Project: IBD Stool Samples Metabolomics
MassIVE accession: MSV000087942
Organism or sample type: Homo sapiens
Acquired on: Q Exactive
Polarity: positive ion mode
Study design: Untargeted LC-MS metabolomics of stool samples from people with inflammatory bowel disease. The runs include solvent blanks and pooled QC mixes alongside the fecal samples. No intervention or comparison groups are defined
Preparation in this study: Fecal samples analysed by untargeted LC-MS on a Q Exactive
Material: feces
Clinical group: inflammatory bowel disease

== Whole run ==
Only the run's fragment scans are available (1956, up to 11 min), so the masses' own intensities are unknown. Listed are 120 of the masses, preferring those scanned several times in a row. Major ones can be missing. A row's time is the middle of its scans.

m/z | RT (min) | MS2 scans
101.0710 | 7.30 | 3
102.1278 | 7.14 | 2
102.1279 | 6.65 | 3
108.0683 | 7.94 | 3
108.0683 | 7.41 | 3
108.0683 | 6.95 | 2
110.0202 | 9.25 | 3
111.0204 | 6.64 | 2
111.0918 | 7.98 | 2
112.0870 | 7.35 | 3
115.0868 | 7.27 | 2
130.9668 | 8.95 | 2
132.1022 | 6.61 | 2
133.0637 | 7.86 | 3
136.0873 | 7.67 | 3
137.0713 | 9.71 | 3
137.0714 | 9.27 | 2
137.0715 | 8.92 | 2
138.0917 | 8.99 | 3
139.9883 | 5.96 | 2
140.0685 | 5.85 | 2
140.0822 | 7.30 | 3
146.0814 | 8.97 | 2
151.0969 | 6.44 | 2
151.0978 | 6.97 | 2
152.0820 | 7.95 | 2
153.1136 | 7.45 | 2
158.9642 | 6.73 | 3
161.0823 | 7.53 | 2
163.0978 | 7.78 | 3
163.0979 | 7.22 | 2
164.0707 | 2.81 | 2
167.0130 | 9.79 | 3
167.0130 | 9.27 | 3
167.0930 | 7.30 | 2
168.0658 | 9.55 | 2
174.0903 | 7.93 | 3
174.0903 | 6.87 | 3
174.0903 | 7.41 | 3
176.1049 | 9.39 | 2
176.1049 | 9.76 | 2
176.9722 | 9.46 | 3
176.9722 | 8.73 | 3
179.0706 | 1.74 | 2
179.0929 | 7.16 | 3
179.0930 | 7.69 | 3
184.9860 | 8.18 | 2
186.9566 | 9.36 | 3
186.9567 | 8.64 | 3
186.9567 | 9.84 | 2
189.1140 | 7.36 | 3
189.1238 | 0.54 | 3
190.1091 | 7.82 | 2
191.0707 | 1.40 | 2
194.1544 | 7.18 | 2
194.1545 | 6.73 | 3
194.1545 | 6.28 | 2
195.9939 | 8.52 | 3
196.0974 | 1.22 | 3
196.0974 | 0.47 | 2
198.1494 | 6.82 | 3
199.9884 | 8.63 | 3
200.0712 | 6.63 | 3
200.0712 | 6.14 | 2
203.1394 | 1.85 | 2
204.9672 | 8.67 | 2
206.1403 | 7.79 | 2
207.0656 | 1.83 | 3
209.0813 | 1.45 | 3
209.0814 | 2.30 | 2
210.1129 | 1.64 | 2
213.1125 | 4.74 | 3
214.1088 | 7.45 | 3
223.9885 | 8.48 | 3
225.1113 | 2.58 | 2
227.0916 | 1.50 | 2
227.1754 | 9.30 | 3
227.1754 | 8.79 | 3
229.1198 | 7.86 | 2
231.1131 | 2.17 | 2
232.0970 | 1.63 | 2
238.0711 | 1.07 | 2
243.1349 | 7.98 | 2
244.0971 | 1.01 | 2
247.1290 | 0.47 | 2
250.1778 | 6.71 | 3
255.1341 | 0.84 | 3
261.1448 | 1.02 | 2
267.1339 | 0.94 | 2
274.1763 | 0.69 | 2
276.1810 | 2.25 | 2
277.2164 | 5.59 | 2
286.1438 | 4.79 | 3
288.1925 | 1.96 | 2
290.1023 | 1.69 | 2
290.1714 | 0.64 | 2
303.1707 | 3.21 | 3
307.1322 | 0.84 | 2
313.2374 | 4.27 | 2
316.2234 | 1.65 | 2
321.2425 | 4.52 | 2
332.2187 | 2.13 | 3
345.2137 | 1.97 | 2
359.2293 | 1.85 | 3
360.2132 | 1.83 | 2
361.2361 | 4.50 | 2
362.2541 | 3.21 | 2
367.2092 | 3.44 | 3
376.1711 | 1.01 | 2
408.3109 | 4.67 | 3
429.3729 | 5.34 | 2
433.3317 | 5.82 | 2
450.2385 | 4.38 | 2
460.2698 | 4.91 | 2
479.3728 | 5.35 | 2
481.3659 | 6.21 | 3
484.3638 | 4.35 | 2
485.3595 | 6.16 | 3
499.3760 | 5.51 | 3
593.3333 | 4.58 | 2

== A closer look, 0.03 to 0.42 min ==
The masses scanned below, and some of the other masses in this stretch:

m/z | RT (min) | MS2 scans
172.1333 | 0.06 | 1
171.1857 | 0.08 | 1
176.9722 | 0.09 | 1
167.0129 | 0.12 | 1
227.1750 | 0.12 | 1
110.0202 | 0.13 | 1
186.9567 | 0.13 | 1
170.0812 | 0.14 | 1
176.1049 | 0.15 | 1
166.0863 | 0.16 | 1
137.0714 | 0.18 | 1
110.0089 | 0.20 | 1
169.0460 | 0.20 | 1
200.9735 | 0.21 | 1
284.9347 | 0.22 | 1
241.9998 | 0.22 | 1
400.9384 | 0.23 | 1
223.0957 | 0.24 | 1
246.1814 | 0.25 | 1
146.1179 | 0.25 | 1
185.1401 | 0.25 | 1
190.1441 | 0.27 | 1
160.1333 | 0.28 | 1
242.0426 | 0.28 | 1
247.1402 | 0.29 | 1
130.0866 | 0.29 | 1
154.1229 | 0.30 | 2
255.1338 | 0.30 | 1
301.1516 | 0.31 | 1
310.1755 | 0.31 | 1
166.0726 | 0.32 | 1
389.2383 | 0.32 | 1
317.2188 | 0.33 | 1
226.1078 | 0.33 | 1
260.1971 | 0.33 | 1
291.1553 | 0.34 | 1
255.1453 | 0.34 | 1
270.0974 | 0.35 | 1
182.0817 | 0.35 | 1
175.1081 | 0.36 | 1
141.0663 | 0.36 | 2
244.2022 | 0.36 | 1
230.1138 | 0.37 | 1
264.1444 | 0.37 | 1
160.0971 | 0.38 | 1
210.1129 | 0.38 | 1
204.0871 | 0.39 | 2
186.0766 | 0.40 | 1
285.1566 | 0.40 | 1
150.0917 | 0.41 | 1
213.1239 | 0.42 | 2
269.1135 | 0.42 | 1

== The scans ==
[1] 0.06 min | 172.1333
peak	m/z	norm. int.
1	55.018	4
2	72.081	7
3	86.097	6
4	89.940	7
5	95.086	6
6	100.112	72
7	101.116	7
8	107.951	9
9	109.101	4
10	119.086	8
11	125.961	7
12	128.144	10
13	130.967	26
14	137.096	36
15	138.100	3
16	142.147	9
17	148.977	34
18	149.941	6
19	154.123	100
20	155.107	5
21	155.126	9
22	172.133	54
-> Likely gabapentin, NCC1(CC(=O)O)CCCCC1 or a close isomer (C9H17NO2, [M+H]+).
Structure candidates for C9H17NO2 [M+H]+, most likely first:
0.45 gabapentin, NCC1(CC(=O)O)CCCCC1
0.55 something else
Fragment ions:
172.133 precursor
155.107 C9H15O2+ (NH3 lost)
154.123 C9H16NO+ (H2O lost)
137.096 C9H13O+ (H2O + NH3 lost)
128.144 C8H18N+ (CO2 lost)
119.086 C9H11+ (2 H2O + NH3 lost)
109.101 C8H13+ (CH5NO2 lost)
100.112 C6H14N+ (C3H4O2 lost)
95.086 C7H11+ (C2H7NO2 lost)
86.097 C5H12N+ (C4H6O2 lost)
72.081 C4H10N+
55.018 C3H3O+

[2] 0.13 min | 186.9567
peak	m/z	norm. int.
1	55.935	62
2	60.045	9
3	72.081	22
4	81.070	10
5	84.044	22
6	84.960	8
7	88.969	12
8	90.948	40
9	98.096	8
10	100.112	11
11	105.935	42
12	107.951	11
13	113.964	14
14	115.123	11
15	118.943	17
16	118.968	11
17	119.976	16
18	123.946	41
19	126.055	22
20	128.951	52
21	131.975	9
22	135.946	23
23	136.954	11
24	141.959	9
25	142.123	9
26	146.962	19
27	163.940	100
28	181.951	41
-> Reads as inorganic or metal-containing ion.

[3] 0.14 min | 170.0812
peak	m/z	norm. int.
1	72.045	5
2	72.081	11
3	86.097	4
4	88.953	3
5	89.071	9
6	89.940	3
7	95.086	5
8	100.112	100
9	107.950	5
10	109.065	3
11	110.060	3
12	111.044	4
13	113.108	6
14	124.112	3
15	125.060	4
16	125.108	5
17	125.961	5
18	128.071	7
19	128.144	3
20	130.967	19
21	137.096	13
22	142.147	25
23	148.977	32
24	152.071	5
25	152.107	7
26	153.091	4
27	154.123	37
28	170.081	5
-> The ion is C8H12NO3+. This scan alone may not settle the call. Much of the strong signal is not assigned to this ion.

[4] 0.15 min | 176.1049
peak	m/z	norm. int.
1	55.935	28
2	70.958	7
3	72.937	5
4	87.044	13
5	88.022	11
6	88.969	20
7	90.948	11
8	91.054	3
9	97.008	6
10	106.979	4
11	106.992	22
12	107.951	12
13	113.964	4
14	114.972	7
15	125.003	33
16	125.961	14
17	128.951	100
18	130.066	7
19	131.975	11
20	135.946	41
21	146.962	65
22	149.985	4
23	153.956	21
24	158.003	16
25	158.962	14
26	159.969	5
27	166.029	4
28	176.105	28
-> Tentative composition C9H15NNaO+. This ion alone may not settle the call. Much of the strong signal is not assigned to this ion.

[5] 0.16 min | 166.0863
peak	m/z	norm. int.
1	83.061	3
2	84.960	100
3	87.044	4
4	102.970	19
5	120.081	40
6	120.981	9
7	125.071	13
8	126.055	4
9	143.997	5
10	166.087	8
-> The ion is C9H12NO2+. Much of the strong signal is not assigned to this ion.

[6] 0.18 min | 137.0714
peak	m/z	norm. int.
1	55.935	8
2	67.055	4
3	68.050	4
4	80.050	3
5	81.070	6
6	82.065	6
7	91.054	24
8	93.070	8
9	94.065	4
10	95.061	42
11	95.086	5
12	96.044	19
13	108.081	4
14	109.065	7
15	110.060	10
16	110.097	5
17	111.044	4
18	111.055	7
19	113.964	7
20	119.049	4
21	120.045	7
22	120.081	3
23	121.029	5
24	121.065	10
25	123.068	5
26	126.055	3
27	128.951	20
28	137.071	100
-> The ion is C7H9N2O+.

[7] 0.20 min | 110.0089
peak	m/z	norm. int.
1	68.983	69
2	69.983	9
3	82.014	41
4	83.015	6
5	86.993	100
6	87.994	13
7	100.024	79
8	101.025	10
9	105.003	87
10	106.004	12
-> Likely magnesium adduct ion: MgC3H4NO2+.

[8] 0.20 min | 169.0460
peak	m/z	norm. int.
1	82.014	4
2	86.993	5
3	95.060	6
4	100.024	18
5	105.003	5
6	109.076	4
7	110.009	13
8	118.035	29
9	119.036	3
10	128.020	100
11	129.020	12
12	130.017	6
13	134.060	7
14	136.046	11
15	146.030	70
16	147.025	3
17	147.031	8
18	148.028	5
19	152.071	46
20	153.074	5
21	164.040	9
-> Likely magnesium adduct ion: MgC5H9N2O3+. This scan alone may not settle the call.

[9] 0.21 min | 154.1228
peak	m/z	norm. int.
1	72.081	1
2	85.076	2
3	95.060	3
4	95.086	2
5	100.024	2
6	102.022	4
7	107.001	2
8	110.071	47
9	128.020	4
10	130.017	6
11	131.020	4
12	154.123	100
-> Tentative composition C9H16NO+. This scan alone may not settle the call.

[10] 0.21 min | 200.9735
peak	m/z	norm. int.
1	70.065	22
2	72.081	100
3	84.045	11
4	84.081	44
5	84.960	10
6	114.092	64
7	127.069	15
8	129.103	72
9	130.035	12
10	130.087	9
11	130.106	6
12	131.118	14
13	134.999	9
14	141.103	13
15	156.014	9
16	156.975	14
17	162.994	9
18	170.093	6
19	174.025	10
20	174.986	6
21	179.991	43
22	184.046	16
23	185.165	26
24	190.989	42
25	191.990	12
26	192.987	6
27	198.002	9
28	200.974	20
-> Unknown.

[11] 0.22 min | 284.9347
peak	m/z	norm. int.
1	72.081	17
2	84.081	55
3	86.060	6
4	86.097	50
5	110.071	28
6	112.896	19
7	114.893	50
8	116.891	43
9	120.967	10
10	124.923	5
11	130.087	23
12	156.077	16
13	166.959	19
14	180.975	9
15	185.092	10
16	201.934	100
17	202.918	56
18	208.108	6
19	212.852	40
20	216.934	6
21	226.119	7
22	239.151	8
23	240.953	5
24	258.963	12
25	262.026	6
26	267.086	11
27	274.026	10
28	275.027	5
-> Fragments with one fitting formula: 84.081 C5H10N+, 72.081 C4H10N+. Often a marker: 84.081 (lysine or pipecolate immonium); isomers are possible.

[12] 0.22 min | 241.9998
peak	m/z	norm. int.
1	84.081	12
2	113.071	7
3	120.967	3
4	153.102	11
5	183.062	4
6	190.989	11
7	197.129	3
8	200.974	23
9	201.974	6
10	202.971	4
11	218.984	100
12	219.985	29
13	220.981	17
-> Reads as inorganic or metal-containing ion. This scan alone may not settle the call.

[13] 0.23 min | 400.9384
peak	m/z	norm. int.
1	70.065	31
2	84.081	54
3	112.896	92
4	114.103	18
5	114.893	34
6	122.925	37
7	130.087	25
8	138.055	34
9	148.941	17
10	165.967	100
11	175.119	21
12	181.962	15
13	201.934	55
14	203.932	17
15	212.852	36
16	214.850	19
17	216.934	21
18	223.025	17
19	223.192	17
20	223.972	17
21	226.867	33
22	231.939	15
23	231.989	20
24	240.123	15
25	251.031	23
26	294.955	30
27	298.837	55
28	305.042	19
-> Reads as inorganic or metal-containing ion.

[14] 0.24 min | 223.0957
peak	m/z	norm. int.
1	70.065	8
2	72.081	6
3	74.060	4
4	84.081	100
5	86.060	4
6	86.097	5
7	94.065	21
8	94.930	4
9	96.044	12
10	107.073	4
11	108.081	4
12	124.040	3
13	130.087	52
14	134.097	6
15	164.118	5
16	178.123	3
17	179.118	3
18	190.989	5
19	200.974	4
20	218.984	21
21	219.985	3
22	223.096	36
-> Fragments with one fitting formula: 130.087 C6H12NO2+, 94.065 C6H8N+, 86.097 C5H12N+, 84.081 C5H10N+, 72.081 C4H10N+, 70.065 C4H8N+. Often a marker: 84.081 (lysine or pipecolate immonium); isomers are possible.

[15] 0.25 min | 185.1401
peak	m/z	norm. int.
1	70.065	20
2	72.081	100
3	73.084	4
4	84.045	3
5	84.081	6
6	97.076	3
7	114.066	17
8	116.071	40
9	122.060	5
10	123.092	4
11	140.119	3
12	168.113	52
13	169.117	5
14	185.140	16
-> Tentative composition C8H17N4O+. This ion alone may not settle the call.
Fragment ions:
185.140 precursor
168.113 C8H14N3O+ (NH3 lost)
114.066 C4H8N3O+ (C4H9N lost)
84.081 C5H10N+
72.081 C4H10N+
70.065 C4H8N+

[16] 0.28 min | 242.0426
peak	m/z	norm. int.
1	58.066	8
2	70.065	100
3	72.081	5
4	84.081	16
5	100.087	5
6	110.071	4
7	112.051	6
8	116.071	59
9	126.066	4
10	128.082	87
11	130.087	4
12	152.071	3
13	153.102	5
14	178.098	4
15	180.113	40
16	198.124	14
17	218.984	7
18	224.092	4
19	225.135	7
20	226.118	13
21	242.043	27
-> Tentative composition C8H13KNO5+. This ion alone may not settle the call.
Fragment ions:
242.043 precursor
116.071 C5H10NO2+
84.081 C5H10N+
72.081 C4H10N+
70.065 C4H8N+
58.066 C3H8N+

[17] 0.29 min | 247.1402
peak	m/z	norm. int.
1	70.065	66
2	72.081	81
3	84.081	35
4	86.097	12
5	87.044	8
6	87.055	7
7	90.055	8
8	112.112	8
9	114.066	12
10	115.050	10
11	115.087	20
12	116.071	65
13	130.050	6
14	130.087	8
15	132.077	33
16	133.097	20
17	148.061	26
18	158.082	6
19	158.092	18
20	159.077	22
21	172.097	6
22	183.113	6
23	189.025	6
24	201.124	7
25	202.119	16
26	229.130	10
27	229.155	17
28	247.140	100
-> Likely formula C9H18N4O4 ([M+H]+, ion C9H19N4O4+). This scan alone may not settle the call.
Structure candidates for C9H18N4O4 [M+H]+, most likely first:
0.42 Octopine, CC(NC(CCCNC(=N)N)C(=O)O)C(=O)O
0.58 something else
Fragment ions:
247.140 precursor
229.130 C9H17N4O3+ (H2O lost)
202.119 C8H16N3O3+ (CH3NO lost)
172.097 C8H14NO3+ (CH5N3O lost)
159.077 C6H11N2O3+ (C3H8N2O lost)
158.092 C6H12N3O2+ (C3H7NO2 lost)
158.082 C7H12NO3+ (C2H7N3O lost)
148.061 C5H10NO4+ (C4H9N3 lost)
133.097 C5H13N2O2+
132.077 C4H10N3O2+
130.087 C6H12NO2+
130.050 C5H8NO3+
116.071 C5H10NO2+
115.087 C5H11N2O+
115.050 C4H7N2O2+
114.066 C4H8N3O+
112.112 C7H14N+
90.055 C3H8NO2+
87.055 C3H7N2O+
87.044 C4H7O2+
86.097 C5H12N+
84.081 C5H10N+
72.081 C4H10N+
70.065 C4H8N+

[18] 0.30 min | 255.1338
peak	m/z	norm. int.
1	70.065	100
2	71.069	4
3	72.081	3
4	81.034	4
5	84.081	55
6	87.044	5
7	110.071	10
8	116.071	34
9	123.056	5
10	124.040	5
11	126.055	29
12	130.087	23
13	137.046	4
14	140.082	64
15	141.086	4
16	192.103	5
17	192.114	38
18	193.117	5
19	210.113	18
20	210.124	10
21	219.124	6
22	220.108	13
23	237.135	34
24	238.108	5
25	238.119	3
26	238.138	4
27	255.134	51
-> Tentative composition C12H19N2O4+. Class: Carboxylic acids and derivatives.
Structure candidates for C12H18N2O4 [M+H]+, most likely first:
0.15 Pyridosine, Cc1cc(=O)c(O)cn1CCCCC(N)C(=O)O
0.05 Furosine, NC(CCCCNCC(=O)c1ccco1)C(=O)O
0.80 something else
Fragment ions:
255.134 precursor
238.108 C12H16NO4+ (NH3 lost)
210.113 C11H16NO3+ (CH3NO lost)
192.103 C11H14NO2+ (CH5NO2 lost)
130.087 C6H12NO2+
126.055 C6H8NO2+
124.040 C6H6NO2+
123.056 C6H7N2O+
116.071 C5H10NO2+
87.044 C4H7O2+
84.081 C5H10N+
70.065 C4H8N+

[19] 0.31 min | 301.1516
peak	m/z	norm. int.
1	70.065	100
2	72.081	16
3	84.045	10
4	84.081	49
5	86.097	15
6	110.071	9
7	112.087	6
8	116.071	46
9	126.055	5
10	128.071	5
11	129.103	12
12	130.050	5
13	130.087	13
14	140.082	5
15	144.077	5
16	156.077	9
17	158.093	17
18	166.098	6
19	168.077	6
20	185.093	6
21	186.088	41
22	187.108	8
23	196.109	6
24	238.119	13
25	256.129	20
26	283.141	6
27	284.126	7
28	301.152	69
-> Tentative composition C12H21N4O5+.
Fragment ions:
301.152 precursor
283.141 C12H19N4O4+ (H2O lost)
256.129 C11H18N3O4+ (CH3NO lost)
238.119 C11H16N3O3+ (CH5NO2 lost)
196.109 C9H14N3O2+
187.108 C8H15N2O3+
186.088 C7H12N3O3+
185.093 C8H13N2O3+
168.077 C7H10N3O2+
166.098 C8H12N3O+
158.093 C6H12N3O2+
156.077 C6H10N3O2+
144.077 C5H10N3O2+
140.082 C6H10N3O+
130.087 C6H12NO2+
130.050 C5H8NO3+
129.103 C6H13N2O+
128.071 C6H10NO2+
126.055 C6H8NO2+
116.071 C5H10NO2+
112.087 C5H10N3+
110.071 C5H8N3+
86.097 C5H12N+
84.081 C5H10N+
84.045 C4H6NO+
72.081 C4H10N+
70.065 C4H8N+

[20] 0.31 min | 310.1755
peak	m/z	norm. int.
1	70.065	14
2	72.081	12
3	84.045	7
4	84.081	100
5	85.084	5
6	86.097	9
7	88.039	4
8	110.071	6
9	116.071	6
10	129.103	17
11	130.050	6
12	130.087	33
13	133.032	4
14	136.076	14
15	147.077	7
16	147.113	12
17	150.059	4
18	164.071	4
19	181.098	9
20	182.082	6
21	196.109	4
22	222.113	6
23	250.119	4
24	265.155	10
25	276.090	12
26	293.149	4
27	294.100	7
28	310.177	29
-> Tentatively H-Lys-Tyr-OH, NCCCCC(N)C(=O)NC(Cc1ccc(O)cc1)C(=O)O or a related isomer (C15H23N3O4, [M+H]+). Class: Carboxylic acids and derivatives.
Structure candidates for C15H23N3O4 [M+H]+, most likely first:
0.26 H-Lys-Tyr-OH, NCCCCC(N)C(=O)NC(Cc1ccc(O)cc1)C(=O)O
0.12 tyrosyllysine, NCCCCC(NC(=O)C(N)Cc1ccc(O)cc1)C(=O)O
0.62 something else
Fragment ions:
310.177 precursor
265.155 C14H21N2O3+ (CH3NO lost)
222.113 C12H16NO3+ (C3H8N2O lost)
196.109 C9H14N3O2+
182.082 C9H12NO3+
181.098 C9H13N2O2+
147.113 C6H15N2O2+
147.077 C5H11N2O3+
136.076 C8H10NO+
130.087 C6H12NO2+
130.050 C5H8NO3+
129.103 C6H13N2O+
116.071 C5H10NO2+
110.071 C5H8N3+
88.039 C3H6NO2+
86.097 C5H12N+
84.081 C5H10N+
84.045 C4H6NO+
72.081 C4H10N+
70.065 C4H8N+

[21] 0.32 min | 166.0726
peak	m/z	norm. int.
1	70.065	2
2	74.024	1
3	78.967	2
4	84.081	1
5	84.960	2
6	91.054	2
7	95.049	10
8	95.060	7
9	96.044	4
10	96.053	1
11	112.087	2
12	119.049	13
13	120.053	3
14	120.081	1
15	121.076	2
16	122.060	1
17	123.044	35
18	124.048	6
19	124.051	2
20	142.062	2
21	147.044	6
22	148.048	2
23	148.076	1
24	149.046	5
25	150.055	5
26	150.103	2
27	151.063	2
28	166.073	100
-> Tentative composition C6H8N5O+.

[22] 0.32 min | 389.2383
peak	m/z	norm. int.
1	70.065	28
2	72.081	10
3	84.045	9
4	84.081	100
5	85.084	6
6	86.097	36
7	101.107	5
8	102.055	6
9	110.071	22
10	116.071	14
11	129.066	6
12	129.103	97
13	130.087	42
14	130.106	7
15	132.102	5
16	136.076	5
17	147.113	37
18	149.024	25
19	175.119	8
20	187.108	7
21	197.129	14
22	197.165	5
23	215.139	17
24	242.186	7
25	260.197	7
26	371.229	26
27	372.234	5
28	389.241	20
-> Tentatively glutamylleucyllysine, CC(C)CC(NC(=O)C(N)CCC(=O)O)C(=O)NC(CCCCN)C(=O)O or a related isomer (C17H32N4O6, [M+H]+).
Structure candidates for C17H32N4O6 [M+H]+, most likely first:
0.21 glutamylleucyllysine, CC(C)CC(NC(=O)C(N)CCC(=O)O)C(=O)NC(CCCCN)C(=O)O
0.09 leucylglutamyllysine, CC(C)CC(N)C(=O)NC(CCC(=O)O)C(=O)NC(CCCCN)C(=O)O
0.06 glutamylisoleucyllysine, CCC(C)C(NC(=O)C(N)CCC(=O)O)C(=O)NC(CCCCN)C(=O)O
0.04 IEK, CCC(C)C(N)C(=O)NC(CCC(=O)O)C(=O)NC(CCCCN)C(=O)O
0.60 something else
Fragment ions:
389.241 precursor
371.229 C17H31N4O5+ (H2O lost)
260.197 C12H26N3O3+
242.186 C12H24N3O2+
215.139 C10H19N2O3+
197.165 C11H21N2O+
197.129 C10H17N2O2+
187.108 C8H15N2O3+
175.119 C6H15N4O2+
149.024 C8H5O3+
147.113 C6H15N2O2+
136.076 C8H10NO+
132.102 C6H14NO2+
130.087 C6H12NO2+
129.103 C6H13N2O+
129.066 C5H9N2O2+
116.071 C5H10NO2+
110.071 C5H8N3+
102.055 C4H8NO2+
101.107 C5H13N2+
86.097 C5H12N+
84.081 C5H10N+
84.045 C4H6NO+
72.081 C4H10N+
70.065 C4H8N+

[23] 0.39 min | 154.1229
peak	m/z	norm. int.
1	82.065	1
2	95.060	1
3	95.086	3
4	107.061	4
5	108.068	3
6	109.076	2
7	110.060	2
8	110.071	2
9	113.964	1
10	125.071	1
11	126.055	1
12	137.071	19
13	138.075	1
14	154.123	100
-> Tentative composition C9H16NO+.

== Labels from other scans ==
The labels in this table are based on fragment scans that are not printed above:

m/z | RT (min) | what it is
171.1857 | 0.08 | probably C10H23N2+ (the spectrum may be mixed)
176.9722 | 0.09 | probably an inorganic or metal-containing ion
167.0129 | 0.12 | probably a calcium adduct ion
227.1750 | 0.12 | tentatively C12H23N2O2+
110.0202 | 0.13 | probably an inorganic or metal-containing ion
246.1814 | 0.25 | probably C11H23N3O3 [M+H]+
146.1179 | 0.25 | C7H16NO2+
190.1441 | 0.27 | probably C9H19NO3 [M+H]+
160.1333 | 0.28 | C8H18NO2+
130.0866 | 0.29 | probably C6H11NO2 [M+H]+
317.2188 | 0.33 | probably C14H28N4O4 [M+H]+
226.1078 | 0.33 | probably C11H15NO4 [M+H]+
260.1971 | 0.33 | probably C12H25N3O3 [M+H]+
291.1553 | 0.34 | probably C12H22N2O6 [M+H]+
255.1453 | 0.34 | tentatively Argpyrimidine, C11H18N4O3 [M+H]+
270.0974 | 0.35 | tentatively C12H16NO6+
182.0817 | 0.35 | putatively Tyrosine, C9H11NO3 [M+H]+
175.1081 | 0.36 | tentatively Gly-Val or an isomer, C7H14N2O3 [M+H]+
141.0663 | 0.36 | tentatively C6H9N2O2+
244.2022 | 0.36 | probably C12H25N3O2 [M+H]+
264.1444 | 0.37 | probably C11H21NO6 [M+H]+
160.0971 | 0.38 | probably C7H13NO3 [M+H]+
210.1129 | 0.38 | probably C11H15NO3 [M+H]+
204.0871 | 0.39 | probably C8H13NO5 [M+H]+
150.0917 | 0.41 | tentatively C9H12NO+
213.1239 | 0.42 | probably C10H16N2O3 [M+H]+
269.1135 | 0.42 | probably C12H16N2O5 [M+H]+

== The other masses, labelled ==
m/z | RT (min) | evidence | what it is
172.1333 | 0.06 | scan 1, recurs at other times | likely gabapentin or an isomer, C9H17NO2 [M+H]+ (perhaps background, or a peak's tail)
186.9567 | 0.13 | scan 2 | probably an inorganic or metal-containing ion
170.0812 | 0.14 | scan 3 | probably C8H12NO3+ (the spectrum may be mixed)
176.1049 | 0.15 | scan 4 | tentatively C9H15NNaO+ (the spectrum may be mixed)
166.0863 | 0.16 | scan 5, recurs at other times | probably C9H12NO2+ (the spectrum may be mixed) (perhaps background, or a peak's tail)
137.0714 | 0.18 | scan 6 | probably C7H9N2O+
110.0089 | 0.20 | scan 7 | probably a magnesium adduct ion
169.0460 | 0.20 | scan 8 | probably a magnesium adduct ion
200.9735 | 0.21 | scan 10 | not assigned
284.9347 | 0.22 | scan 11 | not assigned
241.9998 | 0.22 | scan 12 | probably an inorganic or metal-containing ion
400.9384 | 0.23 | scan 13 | probably an inorganic or metal-containing ion
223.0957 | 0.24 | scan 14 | not assigned
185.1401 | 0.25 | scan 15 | tentatively C8H17N4O+
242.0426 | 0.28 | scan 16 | tentatively C8H13KNO5+
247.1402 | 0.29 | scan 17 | probably C9H18N4O4 [M+H]+
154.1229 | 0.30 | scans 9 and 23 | tentatively C9H16NO+
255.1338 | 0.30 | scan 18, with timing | probably [M+H-2H2O]+ of the molecule that gives 291.1553 (C12H22N2O6)
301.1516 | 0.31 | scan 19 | tentatively C12H21N4O5+
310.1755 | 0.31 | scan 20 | tentatively H-Lys-Tyr-OH or an isomer, C15H23N3O4 [M+H]+
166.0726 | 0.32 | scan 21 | tentatively C6H8N5O+
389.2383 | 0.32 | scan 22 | tentatively glutamylleucyllysine or an isomer, C17H32N4O6 [M+H]+
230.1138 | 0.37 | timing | probably [M+H-NH3]+ of the molecule that gives 247.1402 (C9H18N4O4)
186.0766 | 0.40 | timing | probably [M+H-H2O]+ of the molecule that gives 204.0871 (C8H13NO5)
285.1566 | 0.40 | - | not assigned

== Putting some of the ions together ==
- At 0.29 min, 2 masses probably come from one molecule, C9H18N4O4: 247.1402 [M+H]+ and 230.1138 [M+H-NH3]+.
- At 0.34 min, 2 masses probably come from one molecule, C12H22N2O6: 291.1553 [M+H]+ and 255.1338 [M+H-2H2O]+.
- At 0.39 min, 2 masses probably come from one molecule, C8H13NO5: 204.0871 [M+H]+ and 186.0766 [M+H-H2O]+.